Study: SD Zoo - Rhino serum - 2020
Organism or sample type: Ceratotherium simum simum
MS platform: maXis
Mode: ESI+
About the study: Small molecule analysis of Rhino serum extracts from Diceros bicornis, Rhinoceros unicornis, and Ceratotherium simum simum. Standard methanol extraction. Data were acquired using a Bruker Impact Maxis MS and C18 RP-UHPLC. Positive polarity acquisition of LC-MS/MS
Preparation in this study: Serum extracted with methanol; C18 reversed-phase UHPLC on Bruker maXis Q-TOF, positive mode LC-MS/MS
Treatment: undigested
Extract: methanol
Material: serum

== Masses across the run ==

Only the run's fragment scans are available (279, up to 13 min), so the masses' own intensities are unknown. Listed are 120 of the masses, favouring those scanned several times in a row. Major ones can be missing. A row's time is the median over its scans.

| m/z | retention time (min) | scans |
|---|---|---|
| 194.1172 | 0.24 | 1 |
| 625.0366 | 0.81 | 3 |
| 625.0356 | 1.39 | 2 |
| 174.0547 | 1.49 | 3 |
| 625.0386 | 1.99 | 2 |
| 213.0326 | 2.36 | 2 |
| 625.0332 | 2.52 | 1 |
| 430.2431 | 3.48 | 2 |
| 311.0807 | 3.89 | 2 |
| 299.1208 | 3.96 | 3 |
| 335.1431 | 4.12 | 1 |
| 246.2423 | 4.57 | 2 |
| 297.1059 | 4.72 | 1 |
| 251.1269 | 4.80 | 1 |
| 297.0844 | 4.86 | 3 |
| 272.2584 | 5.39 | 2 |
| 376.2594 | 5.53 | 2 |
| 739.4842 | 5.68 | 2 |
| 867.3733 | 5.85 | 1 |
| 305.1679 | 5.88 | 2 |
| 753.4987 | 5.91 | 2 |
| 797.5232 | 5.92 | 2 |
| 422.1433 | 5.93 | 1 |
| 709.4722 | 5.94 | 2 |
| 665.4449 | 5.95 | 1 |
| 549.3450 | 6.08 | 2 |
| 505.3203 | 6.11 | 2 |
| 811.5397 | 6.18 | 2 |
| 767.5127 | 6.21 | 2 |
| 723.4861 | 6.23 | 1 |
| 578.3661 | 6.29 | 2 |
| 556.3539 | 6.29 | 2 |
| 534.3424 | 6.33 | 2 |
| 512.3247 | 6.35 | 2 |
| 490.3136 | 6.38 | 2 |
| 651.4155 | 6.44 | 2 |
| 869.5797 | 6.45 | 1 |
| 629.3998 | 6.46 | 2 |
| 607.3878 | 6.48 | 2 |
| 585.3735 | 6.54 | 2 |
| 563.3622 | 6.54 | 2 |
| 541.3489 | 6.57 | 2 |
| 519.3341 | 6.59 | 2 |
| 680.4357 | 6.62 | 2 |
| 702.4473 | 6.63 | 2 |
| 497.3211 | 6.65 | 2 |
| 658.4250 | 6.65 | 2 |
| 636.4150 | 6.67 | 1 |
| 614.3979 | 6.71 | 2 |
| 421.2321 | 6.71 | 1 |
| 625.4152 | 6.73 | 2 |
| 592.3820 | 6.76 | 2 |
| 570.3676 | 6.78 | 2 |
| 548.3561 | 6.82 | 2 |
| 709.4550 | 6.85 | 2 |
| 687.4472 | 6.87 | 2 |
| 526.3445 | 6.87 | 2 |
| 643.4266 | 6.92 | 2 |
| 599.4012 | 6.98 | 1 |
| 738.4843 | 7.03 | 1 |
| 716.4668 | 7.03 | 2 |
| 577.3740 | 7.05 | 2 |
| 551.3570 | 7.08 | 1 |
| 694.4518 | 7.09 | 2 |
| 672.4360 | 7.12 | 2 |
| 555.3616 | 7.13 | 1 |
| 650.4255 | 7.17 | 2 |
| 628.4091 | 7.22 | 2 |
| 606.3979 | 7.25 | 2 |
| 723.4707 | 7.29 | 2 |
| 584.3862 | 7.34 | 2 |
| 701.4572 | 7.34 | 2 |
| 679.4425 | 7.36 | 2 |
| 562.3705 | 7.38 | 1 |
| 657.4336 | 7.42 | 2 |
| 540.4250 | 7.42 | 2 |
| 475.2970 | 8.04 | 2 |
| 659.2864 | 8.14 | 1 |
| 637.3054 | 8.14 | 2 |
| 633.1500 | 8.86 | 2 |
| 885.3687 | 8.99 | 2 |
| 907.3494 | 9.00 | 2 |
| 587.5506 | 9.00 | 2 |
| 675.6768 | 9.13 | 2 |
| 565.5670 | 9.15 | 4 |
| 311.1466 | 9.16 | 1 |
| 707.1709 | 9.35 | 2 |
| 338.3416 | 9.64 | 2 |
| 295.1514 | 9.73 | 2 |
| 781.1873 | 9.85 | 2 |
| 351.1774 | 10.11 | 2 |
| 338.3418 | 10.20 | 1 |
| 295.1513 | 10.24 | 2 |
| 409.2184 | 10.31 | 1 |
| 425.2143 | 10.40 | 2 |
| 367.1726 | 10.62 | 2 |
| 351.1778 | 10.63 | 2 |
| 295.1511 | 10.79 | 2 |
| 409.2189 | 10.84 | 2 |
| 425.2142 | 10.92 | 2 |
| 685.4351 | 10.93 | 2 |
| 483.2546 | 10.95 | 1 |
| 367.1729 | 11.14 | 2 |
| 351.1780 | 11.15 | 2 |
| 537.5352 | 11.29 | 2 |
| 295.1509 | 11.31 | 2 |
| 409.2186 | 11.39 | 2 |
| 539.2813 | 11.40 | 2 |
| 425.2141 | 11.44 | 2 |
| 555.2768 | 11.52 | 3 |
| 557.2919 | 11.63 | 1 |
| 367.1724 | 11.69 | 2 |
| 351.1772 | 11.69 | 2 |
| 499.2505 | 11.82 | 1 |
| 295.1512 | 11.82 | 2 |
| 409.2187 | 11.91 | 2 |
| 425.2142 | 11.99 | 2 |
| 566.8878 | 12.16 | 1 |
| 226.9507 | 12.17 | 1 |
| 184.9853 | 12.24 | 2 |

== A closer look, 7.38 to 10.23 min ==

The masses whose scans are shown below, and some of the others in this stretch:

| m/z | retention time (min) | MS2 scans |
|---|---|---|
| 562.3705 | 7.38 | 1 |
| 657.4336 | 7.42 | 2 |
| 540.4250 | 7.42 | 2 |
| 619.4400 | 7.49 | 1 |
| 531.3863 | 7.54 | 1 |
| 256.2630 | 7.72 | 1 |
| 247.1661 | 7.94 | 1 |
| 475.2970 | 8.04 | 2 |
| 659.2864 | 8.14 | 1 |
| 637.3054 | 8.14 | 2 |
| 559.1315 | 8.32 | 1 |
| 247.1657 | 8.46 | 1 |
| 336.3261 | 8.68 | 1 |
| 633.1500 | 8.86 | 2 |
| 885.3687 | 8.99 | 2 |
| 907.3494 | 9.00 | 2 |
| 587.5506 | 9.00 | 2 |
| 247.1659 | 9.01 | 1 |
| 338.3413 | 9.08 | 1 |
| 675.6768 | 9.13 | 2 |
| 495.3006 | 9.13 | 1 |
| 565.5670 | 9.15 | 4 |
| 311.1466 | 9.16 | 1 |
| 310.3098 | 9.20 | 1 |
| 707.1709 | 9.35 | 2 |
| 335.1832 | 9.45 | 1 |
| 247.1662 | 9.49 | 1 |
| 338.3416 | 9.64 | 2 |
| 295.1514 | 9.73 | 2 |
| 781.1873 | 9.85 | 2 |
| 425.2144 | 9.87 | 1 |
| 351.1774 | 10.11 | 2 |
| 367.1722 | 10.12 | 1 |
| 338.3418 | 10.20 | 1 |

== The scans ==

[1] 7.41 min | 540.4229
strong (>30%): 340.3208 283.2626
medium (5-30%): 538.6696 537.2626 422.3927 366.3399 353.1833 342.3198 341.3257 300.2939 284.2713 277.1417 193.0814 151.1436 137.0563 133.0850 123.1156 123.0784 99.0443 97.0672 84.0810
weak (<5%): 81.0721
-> Likely formula C31H57NO6 ([M+H]+, ion C31H58NO6+). Likely class: Fatty Acyls.
Candidates for C31H57NO6 [M+H]+, with the chance of each:
- CCCCCCCCCCCCCCCC(=O)OCCN1C(C)(C)CC(OC(=O)CCC(=O)O)CC1(C)C (in silico) 23%
- not listed 77%
Annotated peaks:
- 84.0810 C5H10N+
- 99.0443 C5H7O2+
- 277.1417 C16H21O4+
- 283.2626 C18H35O2+
- 340.3208 C21H42NO2+

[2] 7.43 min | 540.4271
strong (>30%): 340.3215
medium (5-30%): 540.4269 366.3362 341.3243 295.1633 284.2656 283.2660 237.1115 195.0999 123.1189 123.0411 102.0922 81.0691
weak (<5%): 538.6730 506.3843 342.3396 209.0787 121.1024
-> Likely formula C31H57NO6 ([M+H]+, ion C31H58NO6+).
Candidates for C31H57NO6 [M+H]+, with the chance of each:
- CCCCCCCCCCCCCCCC(=O)OCCN1C(C)(C)CC(OC(=O)CCC(=O)O)CC1(C)C (in silico) 23%
- not listed 77%
Annotated peaks:
- 81.0691 C6H9+
- 102.0922 C5H12NO+
- 237.1115 C13H17O4+
- 340.3215 C21H42NO2+
- 366.3362 C23H44NO2+
- 506.3843 C30H52NO5+
- 540.4269 C31H58NO6+ (precursor)

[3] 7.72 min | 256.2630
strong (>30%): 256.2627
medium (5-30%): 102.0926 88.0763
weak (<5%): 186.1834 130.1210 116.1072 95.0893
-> Ion formula C16H34NO+; adduct and structure open. A better scan would help confirm this.

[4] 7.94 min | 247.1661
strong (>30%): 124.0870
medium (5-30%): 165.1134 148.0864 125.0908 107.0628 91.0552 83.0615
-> Ion formula probably C12H19N6+.
Annotated peaks:
- 91.0552 C7H7+
- 124.0870 C6H10N3+
- 148.0864 C8H10N3+
- 165.1134 C8H13N4+

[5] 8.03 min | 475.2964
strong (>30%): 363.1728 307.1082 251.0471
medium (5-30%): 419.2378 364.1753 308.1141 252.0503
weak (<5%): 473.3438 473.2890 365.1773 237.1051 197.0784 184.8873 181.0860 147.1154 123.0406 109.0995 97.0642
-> Likely formula C28H43O4P ([M+H]+, ion C28H44O4P+). Likely class: Organic phosphoric acids and derivatives.
Annotated peaks:
- 251.0471 C12H12O4P+
- 307.1082 C16H20O4P+
- 363.1728 C20H28O4P+

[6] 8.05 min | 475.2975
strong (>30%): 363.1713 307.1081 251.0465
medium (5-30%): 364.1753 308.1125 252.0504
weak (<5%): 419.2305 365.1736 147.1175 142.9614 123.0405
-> Likely formula C28H43O4P ([M+H]+, ion C28H44O4P+). Likely class: Organic phosphoric acids and derivatives.
Annotated peaks:
- 251.0465 C12H12O4P+
- 307.1081 C16H20O4P+
- 363.1713 C20H28O4P+

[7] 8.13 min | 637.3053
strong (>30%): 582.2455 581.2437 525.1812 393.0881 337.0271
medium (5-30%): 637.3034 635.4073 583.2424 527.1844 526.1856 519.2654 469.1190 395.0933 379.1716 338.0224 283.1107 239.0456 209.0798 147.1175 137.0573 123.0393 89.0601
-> Ion formula probably C33H51O8P2+.
Candidates for C33H50O8P2 [M+H]+, with the chance of each:
- CC(C)(C)c1ccc(OP2(=O)OCC3(CO2)COP(=O)(Oc2ccc(C(C)(C)C)cc2C(C)(C)C)OC3)c(C(C)(C)C)c1 47%
- not listed 53%
Annotated peaks:
- 147.1175 C11H15+
- 209.0798 C11H13O4+
- 393.0881 C15H23O8P2+
- 469.1190 C21H27O8P2+
- 525.1812 C25H35O8P2+
- 581.2437 C29H43O8P2+
- 637.3034 C33H51O8P2+ (precursor)

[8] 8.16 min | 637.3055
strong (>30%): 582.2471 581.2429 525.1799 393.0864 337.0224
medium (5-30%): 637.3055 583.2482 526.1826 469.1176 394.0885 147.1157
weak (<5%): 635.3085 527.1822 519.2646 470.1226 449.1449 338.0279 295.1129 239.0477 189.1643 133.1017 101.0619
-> Ion formula probably C33H51O8P2+.
Candidates for C33H50O8P2 [M+H]+, with the chance of each:
- CC(C)(C)c1ccc(OP2(=O)OCC3(CO2)COP(=O)(Oc2ccc(C(C)(C)C)cc2C(C)(C)C)OC3)c(C(C)(C)C)c1 47%
- not listed 53%
Annotated peaks:
- 147.1157 C11H15+
- 295.1129 C22H15O+
- 337.0224 C11H15O8P2+
- 393.0864 C15H23O8P2+
- 469.1176 C21H27O8P2+
- 525.1799 C25H35O8P2+
- 581.2429 C29H43O8P2+
- 637.3055 C33H51O8P2+ (precursor)

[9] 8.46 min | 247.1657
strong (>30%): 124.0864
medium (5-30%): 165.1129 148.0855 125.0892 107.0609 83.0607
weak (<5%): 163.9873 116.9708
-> Ion formula probably C12H19N6+.
Annotated peaks:
- 83.0607 C4H7N2+
- 107.0609 C6H7N2+
- 124.0864 C6H10N3+
- 165.1129 C8H13N4+

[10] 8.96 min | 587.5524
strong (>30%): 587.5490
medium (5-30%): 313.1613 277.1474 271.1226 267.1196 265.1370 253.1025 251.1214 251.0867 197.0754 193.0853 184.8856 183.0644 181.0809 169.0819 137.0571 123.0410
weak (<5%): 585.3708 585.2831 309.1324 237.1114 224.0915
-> Ion formula probably C36H72N2NaO2+. This ion alone may not settle the call.

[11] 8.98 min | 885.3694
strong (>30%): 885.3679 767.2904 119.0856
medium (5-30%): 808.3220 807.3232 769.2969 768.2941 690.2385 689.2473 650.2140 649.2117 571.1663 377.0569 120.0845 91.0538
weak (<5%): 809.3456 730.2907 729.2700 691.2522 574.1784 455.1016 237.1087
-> Tentatively CC(C)(c1ccccc1)c1ccc(OP2(=O)OCC3(CO2)COP(=O)(Oc2ccc(C(C)(C)c4ccccc4)cc2C(C)(C)c2ccccc2)OC3)c(C(C)(C)c2ccccc2)c1 (C53H58O8P2, [M+H]+).
Candidates for C53H58O8P2 [M+H]+, with the chance of each:
- CC(C)(c1ccccc1)c1ccc(OP2(=O)OCC3(CO2)COP(=O)(Oc2ccc(C(C)(C)c4ccccc4)cc2C(C)(C)c2ccccc2)OC3)c(C(C)(C)c2ccccc2)c1 53%
- not listed 47%
Annotated peaks:
- 91.0538 C7H7+
- 119.0856 C9H11+
- 689.2473 C45H38O5P+
- 729.2700 C41H47O8P2+
- 807.3232 C47H53O8P2+
- 885.3679 C53H59O8P2+ (precursor)

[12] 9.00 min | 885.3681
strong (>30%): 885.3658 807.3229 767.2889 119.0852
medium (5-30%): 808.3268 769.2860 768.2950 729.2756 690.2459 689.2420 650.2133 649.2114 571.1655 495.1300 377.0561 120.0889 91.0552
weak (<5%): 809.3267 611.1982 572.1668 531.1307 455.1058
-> Mass differences fit C6H6 to 807.3229. Fragments with one fitting formula: 119.0852 C9H11+, 91.0552 C7H7+. Formula: undetermined. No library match.

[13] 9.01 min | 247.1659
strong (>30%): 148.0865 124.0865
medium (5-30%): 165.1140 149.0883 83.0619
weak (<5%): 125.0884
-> Ion formula probably C12H19N6+.
Annotated peaks:
- 124.0865 C6H10N3+
- 148.0865 C8H10N3+
- 165.1140 C8H13N4+

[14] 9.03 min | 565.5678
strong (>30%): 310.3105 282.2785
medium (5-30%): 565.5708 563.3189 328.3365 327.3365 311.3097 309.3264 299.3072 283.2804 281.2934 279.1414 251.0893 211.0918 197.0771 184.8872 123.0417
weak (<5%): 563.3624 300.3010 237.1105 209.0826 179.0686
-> Likely N-[2-(hexadecanoylamino)ethyl]octadecanamide, CCCCCCCCCCCCCCCCCC(=O)NCCNC(=O)CCCCCCCCCCCCCCC or a close isomer (C36H72N2O2, [M+H]+).
Annotated peaks:
- 281.2934 C18H37N2+
- 282.2785 C18H36NO+
- 299.3072 C18H39N2O+
- 309.3264 C20H41N2+
- 310.3105 C20H40NO+
- 327.3365 C20H43N2O+
- 565.5708 C36H73N2O2+ (precursor)

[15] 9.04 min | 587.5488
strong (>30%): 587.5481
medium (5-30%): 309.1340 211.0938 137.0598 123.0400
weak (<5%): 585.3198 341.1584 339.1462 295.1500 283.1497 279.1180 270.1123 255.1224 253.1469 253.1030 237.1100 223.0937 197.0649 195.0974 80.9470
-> Ion formula probably C36H72N2NaO2+. This ion alone may not settle the call.

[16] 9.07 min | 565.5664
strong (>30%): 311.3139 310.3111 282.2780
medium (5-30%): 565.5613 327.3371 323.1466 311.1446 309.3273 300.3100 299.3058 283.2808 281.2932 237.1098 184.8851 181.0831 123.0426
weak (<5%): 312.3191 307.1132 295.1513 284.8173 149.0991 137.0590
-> Likely N-[2-(hexadecanoylamino)ethyl]octadecanamide, CCCCCCCCCCCCCCCCCC(=O)NCCNC(=O)CCCCCCCCCCCCCCC or a close isomer (C36H72N2O2, [M+H]+). Likely class: Fatty Acyls. A better scan would help confirm this.
Annotated peaks:
- 137.0590 C8H9O2+
- 281.2932 C18H37N2+
- 282.2780 C18H36NO+
- 299.3058 C18H39N2O+
- 309.3273 C20H41N2+
- 310.3111 C20H40NO+
- 327.3371 C20H43N2O+
- 565.5613 C36H73N2O2+ (precursor)

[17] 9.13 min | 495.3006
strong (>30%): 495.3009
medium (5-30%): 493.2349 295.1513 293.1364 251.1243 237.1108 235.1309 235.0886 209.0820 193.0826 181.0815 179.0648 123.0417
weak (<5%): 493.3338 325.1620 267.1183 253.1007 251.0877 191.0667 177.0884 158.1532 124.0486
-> Ion formula probably C29H45NaO3P+. This ion alone may not settle the call.

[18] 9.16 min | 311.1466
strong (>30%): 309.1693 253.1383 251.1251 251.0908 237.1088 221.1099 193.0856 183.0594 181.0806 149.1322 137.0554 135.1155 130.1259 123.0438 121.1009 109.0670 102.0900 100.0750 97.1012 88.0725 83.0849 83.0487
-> Ion formula probably C14H24NaO6+. A better scan would help confirm this.

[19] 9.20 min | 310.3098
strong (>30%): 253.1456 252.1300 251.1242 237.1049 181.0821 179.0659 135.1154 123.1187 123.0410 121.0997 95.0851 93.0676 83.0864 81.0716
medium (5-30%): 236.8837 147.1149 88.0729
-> Ion formula probably C20H40NO+. Possibly formed in the source. Some main peaks are unassigned, so the spectrum may be mixed.

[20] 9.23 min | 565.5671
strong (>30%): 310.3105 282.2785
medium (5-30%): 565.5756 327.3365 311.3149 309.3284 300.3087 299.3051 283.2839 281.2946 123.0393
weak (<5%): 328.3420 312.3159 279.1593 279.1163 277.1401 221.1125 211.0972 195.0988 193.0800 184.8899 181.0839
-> Likely N-[2-(hexadecanoylamino)ethyl]octadecanamide, CCCCCCCCCCCCCCCCCC(=O)NCCNC(=O)CCCCCCCCCCCCCCC or a close isomer (C36H72N2O2, [M+H]+).
Annotated peaks:
- 281.2946 C18H37N2+
- 282.2785 C18H36NO+
- 299.3051 C18H39N2O+
- 309.3284 C20H41N2+
- 310.3105 C20H40NO+
- 327.3365 C20H43N2O+

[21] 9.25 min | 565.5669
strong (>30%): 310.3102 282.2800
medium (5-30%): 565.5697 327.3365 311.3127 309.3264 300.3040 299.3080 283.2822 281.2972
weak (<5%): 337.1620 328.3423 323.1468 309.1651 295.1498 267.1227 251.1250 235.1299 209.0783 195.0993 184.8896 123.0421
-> Likely N-[2-(hexadecanoylamino)ethyl]octadecanamide, CCCCCCCCCCCCCCCCCC(=O)NCCNC(=O)CCCCCCCCCCCCCCC or a close isomer (C36H72N2O2, [M+H]+).
Annotated peaks:
- 282.2800 C18H36NO+
- 309.3264 C20H41N2+
- 310.3102 C20H40NO+
- 327.3365 C20H43N2O+
- 565.5697 C36H73N2O2+ (precursor)

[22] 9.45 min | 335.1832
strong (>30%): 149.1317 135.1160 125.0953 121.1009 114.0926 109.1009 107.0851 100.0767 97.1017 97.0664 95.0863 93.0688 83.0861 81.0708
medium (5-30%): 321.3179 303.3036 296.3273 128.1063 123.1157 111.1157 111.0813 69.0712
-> Ion formula probably C14H27N2O7+. This spectrum alone may not be enough to confirm it.
Annotated peaks:
- 81.0708 C6H9+
- 83.0861 C6H11+
- 93.0688 C7H9+
- 95.0863 C7H11+
- 97.1017 C7H13+
- 100.0767 C5H10NO+
- 107.0851 C8H11+
- 109.1009 C8H13+
- 111.0813 C7H11O+
- 111.1157 C8H15+
- 121.1009 C9H13+
- 123.1157 C9H15+
- 125.0953 C8H13O+
- 128.1063 C7H14NO+
- 135.1160 C10H15+
- 149.1317 C11H17+

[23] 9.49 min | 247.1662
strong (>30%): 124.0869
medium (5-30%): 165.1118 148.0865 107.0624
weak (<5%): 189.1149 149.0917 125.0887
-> Ion formula probably C12H19N6+.
Annotated peaks:
- 124.0869 C6H10N3+
- 148.0865 C8H10N3+

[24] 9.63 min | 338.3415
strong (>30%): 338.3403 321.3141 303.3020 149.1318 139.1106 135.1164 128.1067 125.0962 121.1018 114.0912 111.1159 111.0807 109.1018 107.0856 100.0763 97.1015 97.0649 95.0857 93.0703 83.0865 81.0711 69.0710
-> Likely formula C22H43NO ([M+H]+, ion C22H44NO+).
Annotated peaks:
- 83.0865 C6H11+
- 93.0703 C7H9+
- 95.0857 C7H11+
- 97.0649 C6H9O+
- 97.1015 C7H13+
- 100.0763 C5H10NO+
- 107.0856 C8H11+
- 109.1018 C8H13+
- 111.0807 C7H11O+
- 111.1159 C8H15+
- 114.0912 C6H12NO+
- 121.1018 C9H13+
- 125.0962 C8H13O+
- 128.1067 C7H14NO+
- 135.1164 C10H15+
- 149.1318 C11H17+
- 321.3141 C22H41O+
- 338.3403 C22H44NO+ (precursor)

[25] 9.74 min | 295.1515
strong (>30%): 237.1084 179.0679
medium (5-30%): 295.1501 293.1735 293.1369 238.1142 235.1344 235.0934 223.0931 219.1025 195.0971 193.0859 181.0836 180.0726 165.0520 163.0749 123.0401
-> Ion formula probably C14H24NaO5+.
Candidates for C14H24O5 [M+Na]+, with the chance of each:
- 1,2-bis[(4S)-2,2-dimethyl-1,3-dioxolan-4-yl]but-3-en-2-ol, C=CC(O)(CC1COC(C)(C)O1)C1COC(C)(C)O1 16%
- not listed 84%
Annotated peaks:
- 165.0520 C7H10NaO3+
- 179.0679 C8H12NaO3+
- 181.0836 C8H14NaO3+
- 193.0859 C11H13O3+
- 223.0931 C10H16NaO4+
- 235.0934 C11H16NaO4+
- 235.1344 C14H19O3+
- 237.1084 C11H18NaO4+
- 295.1501 C14H24NaO5+ (precursor)

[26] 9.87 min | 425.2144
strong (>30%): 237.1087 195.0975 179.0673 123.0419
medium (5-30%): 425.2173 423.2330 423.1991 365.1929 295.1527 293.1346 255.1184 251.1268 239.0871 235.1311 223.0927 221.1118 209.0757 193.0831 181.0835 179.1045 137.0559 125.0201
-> Likely formula C20H34O8 ([M+Na]+, ion C20H34NaO8+).
Annotated peaks:
- 123.0419 C5H8NaO2+
- 125.0201 C4H6NaO3+
- 179.0673 C8H12NaO3+
- 179.1045 C9H16NaO2+
- 181.0835 C8H14NaO3+
- 193.0831 C9H14NaO3+
- 223.0927 C10H16NaO4+
- 235.1311 C12H20NaO3+
- 237.1087 C11H18NaO4+
- 255.1184 C11H20NaO5+
- 293.1346 C14H22NaO5+
- 365.1929 C18H30NaO6+
- 425.2173 C20H34NaO8+ (precursor)

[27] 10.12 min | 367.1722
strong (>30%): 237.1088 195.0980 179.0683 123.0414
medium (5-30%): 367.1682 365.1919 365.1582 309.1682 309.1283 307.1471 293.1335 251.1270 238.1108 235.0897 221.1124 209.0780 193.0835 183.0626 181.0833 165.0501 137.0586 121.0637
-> Likely formula C17H28O7 ([M+Na]+, ion C17H28NaO7+). A better scan would help confirm this.
Annotated peaks:
- 121.0637 C8H9O+
- 123.0414 C5H8NaO2+
- 137.0586 C8H9O2+
- 179.0683 C8H12NaO3+
- 181.0833 C8H14NaO3+
- 183.0626 C7H12NaO4+
- 193.0835 C9H14NaO3+
- 195.0980 C9H16NaO3+
- 209.0780 C9H14NaO4+
- 237.1088 C11H18NaO4+
- 367.1682 C17H28NaO7+ (precursor)

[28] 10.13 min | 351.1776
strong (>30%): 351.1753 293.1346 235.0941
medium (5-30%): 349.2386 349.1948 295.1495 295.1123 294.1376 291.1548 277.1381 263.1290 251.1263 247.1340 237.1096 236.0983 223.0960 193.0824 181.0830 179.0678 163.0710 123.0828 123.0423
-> Likely formula C17H28O6 ([M+Na]+, ion C17H28NaO6+).
Annotated peaks:
- 123.0423 C5H8NaO2+
- 179.0678 C8H12NaO3+
- 181.0830 C8H14NaO3+
- 193.0824 C9H14NaO3+
- 223.0960 C12H15O4+
- 235.0941 C11H16NaO4+
- 237.1096 C11H18NaO4+
- 247.1340 C15H19O3+
- 263.1290 C15H19O4+
- 291.1548 C15H24NaO4+
- 293.1346 C14H22NaO5+
- 295.1495 C14H24NaO5+
- 351.1753 C17H28NaO6+ (precursor)

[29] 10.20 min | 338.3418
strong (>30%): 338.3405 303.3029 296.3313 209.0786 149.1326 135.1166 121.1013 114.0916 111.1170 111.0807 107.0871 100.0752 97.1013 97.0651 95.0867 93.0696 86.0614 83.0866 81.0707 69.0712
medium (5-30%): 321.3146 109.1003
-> Likely formula C22H43NO ([M+H]+, ion C22H44NO+). Likely class: Fatty Acyls.
Annotated peaks:
- 81.0707 C6H9+
- 83.0866 C6H11+
- 93.0696 C7H9+
- 97.0651 C6H9O+
- 97.1013 C7H13+
- 100.0752 C5H10NO+
- 109.1003 C8H13+
- 111.0807 C7H11O+
- 111.1170 C8H15+
- 114.0916 C6H12NO+
- 121.1013 C9H13+
- 135.1166 C10H15+
- 149.1326 C11H17+
- 296.3313 C20H42N+
- 303.3029 C22H39+
- 321.3146 C22H41O+
- 338.3405 C22H44NO+ (precursor)

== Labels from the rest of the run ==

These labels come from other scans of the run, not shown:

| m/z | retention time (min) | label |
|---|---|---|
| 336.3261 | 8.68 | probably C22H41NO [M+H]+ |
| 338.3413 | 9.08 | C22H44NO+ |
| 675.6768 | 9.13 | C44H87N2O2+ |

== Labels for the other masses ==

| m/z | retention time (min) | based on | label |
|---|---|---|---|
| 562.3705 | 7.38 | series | likely an ethoxylated polymer, one of a series 44.026 Da apart in neutral mass |
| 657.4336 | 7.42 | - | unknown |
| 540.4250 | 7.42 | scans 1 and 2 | probably C31H57NO6 [M+H]+ |
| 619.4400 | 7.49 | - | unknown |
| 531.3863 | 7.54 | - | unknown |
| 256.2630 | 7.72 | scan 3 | probably C16H34NO+ |
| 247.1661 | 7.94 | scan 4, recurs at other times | tentatively C12H19N6+ (perhaps background, or a peak's tail) |
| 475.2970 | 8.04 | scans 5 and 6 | probably C28H43O4P [M+H]+ |
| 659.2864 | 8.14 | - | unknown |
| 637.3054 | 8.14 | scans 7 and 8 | tentatively C33H51O8P2+ |
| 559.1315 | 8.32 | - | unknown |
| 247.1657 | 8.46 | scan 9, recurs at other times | tentatively C12H19N6+ (perhaps background, or a peak's tail) |
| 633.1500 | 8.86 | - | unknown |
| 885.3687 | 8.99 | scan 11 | tentatively CC(C)(c1ccccc1)c1ccc(OP2(=O)OCC3(CO2)COP(=O)(Oc2ccc(C(C)(C)c4ccccc4)cc2C(C)(C)c2ccccc2)OC3)c(C(C)(C)c2ccccc2)c1, C53H58O8P2 [M+H]+, usually a lab contaminant |
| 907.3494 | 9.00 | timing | probably [M+Na]+ of the molecule that gives 885.3687 (C53H58O8P2), usually a lab contaminant |
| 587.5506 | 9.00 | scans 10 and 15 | tentatively C36H72N2NaO2+ |
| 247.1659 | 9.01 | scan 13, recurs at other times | tentatively C12H19N6+ (perhaps background, or a peak's tail) |
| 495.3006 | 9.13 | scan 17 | tentatively C29H45NaO3P+ |
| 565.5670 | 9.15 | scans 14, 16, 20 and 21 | likely N-[2-(hexadecanoylamino)ethyl]octadecanamide or an isomer, C36H72N2O2 [M+H]+, usually a lab contaminant |
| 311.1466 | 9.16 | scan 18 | tentatively C14H24NaO6+ |
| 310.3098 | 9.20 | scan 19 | tentatively C20H40NO+ (the spectrum may be mixed) |
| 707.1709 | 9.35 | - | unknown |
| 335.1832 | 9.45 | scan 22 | tentatively C14H27N2O7+ |
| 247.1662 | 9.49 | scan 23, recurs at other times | tentatively C12H19N6+ (perhaps background, or a peak's tail) |
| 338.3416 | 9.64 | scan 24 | probably C22H43NO [M+H]+ |
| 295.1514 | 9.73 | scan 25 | tentatively C14H24NaO5+ |
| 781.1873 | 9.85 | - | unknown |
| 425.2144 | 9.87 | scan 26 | probably C20H34O8 [M+Na]+ |
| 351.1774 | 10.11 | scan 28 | probably C17H28O6 [M+Na]+ |
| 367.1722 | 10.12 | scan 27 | probably C17H28O7 [M+Na]+ |
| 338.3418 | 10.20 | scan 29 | probably C22H43NO [M+H]+ |

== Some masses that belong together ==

- At 8.99 min, 2 masses probably come from one molecule, tentatively CC(C)(c1ccccc1)c1ccc(OP2(=O)OCC3(CO2)COP(=O)(Oc2ccc(C(C)(C)c4ccccc4)cc2C(C)(C)c2ccccc2)OC3)c(C(C)(C)c2ccccc2)c1 (C53H58O8P2), usually a lab contaminant: 885.3687 [M+H]+ and 907.3494 [M+Na]+.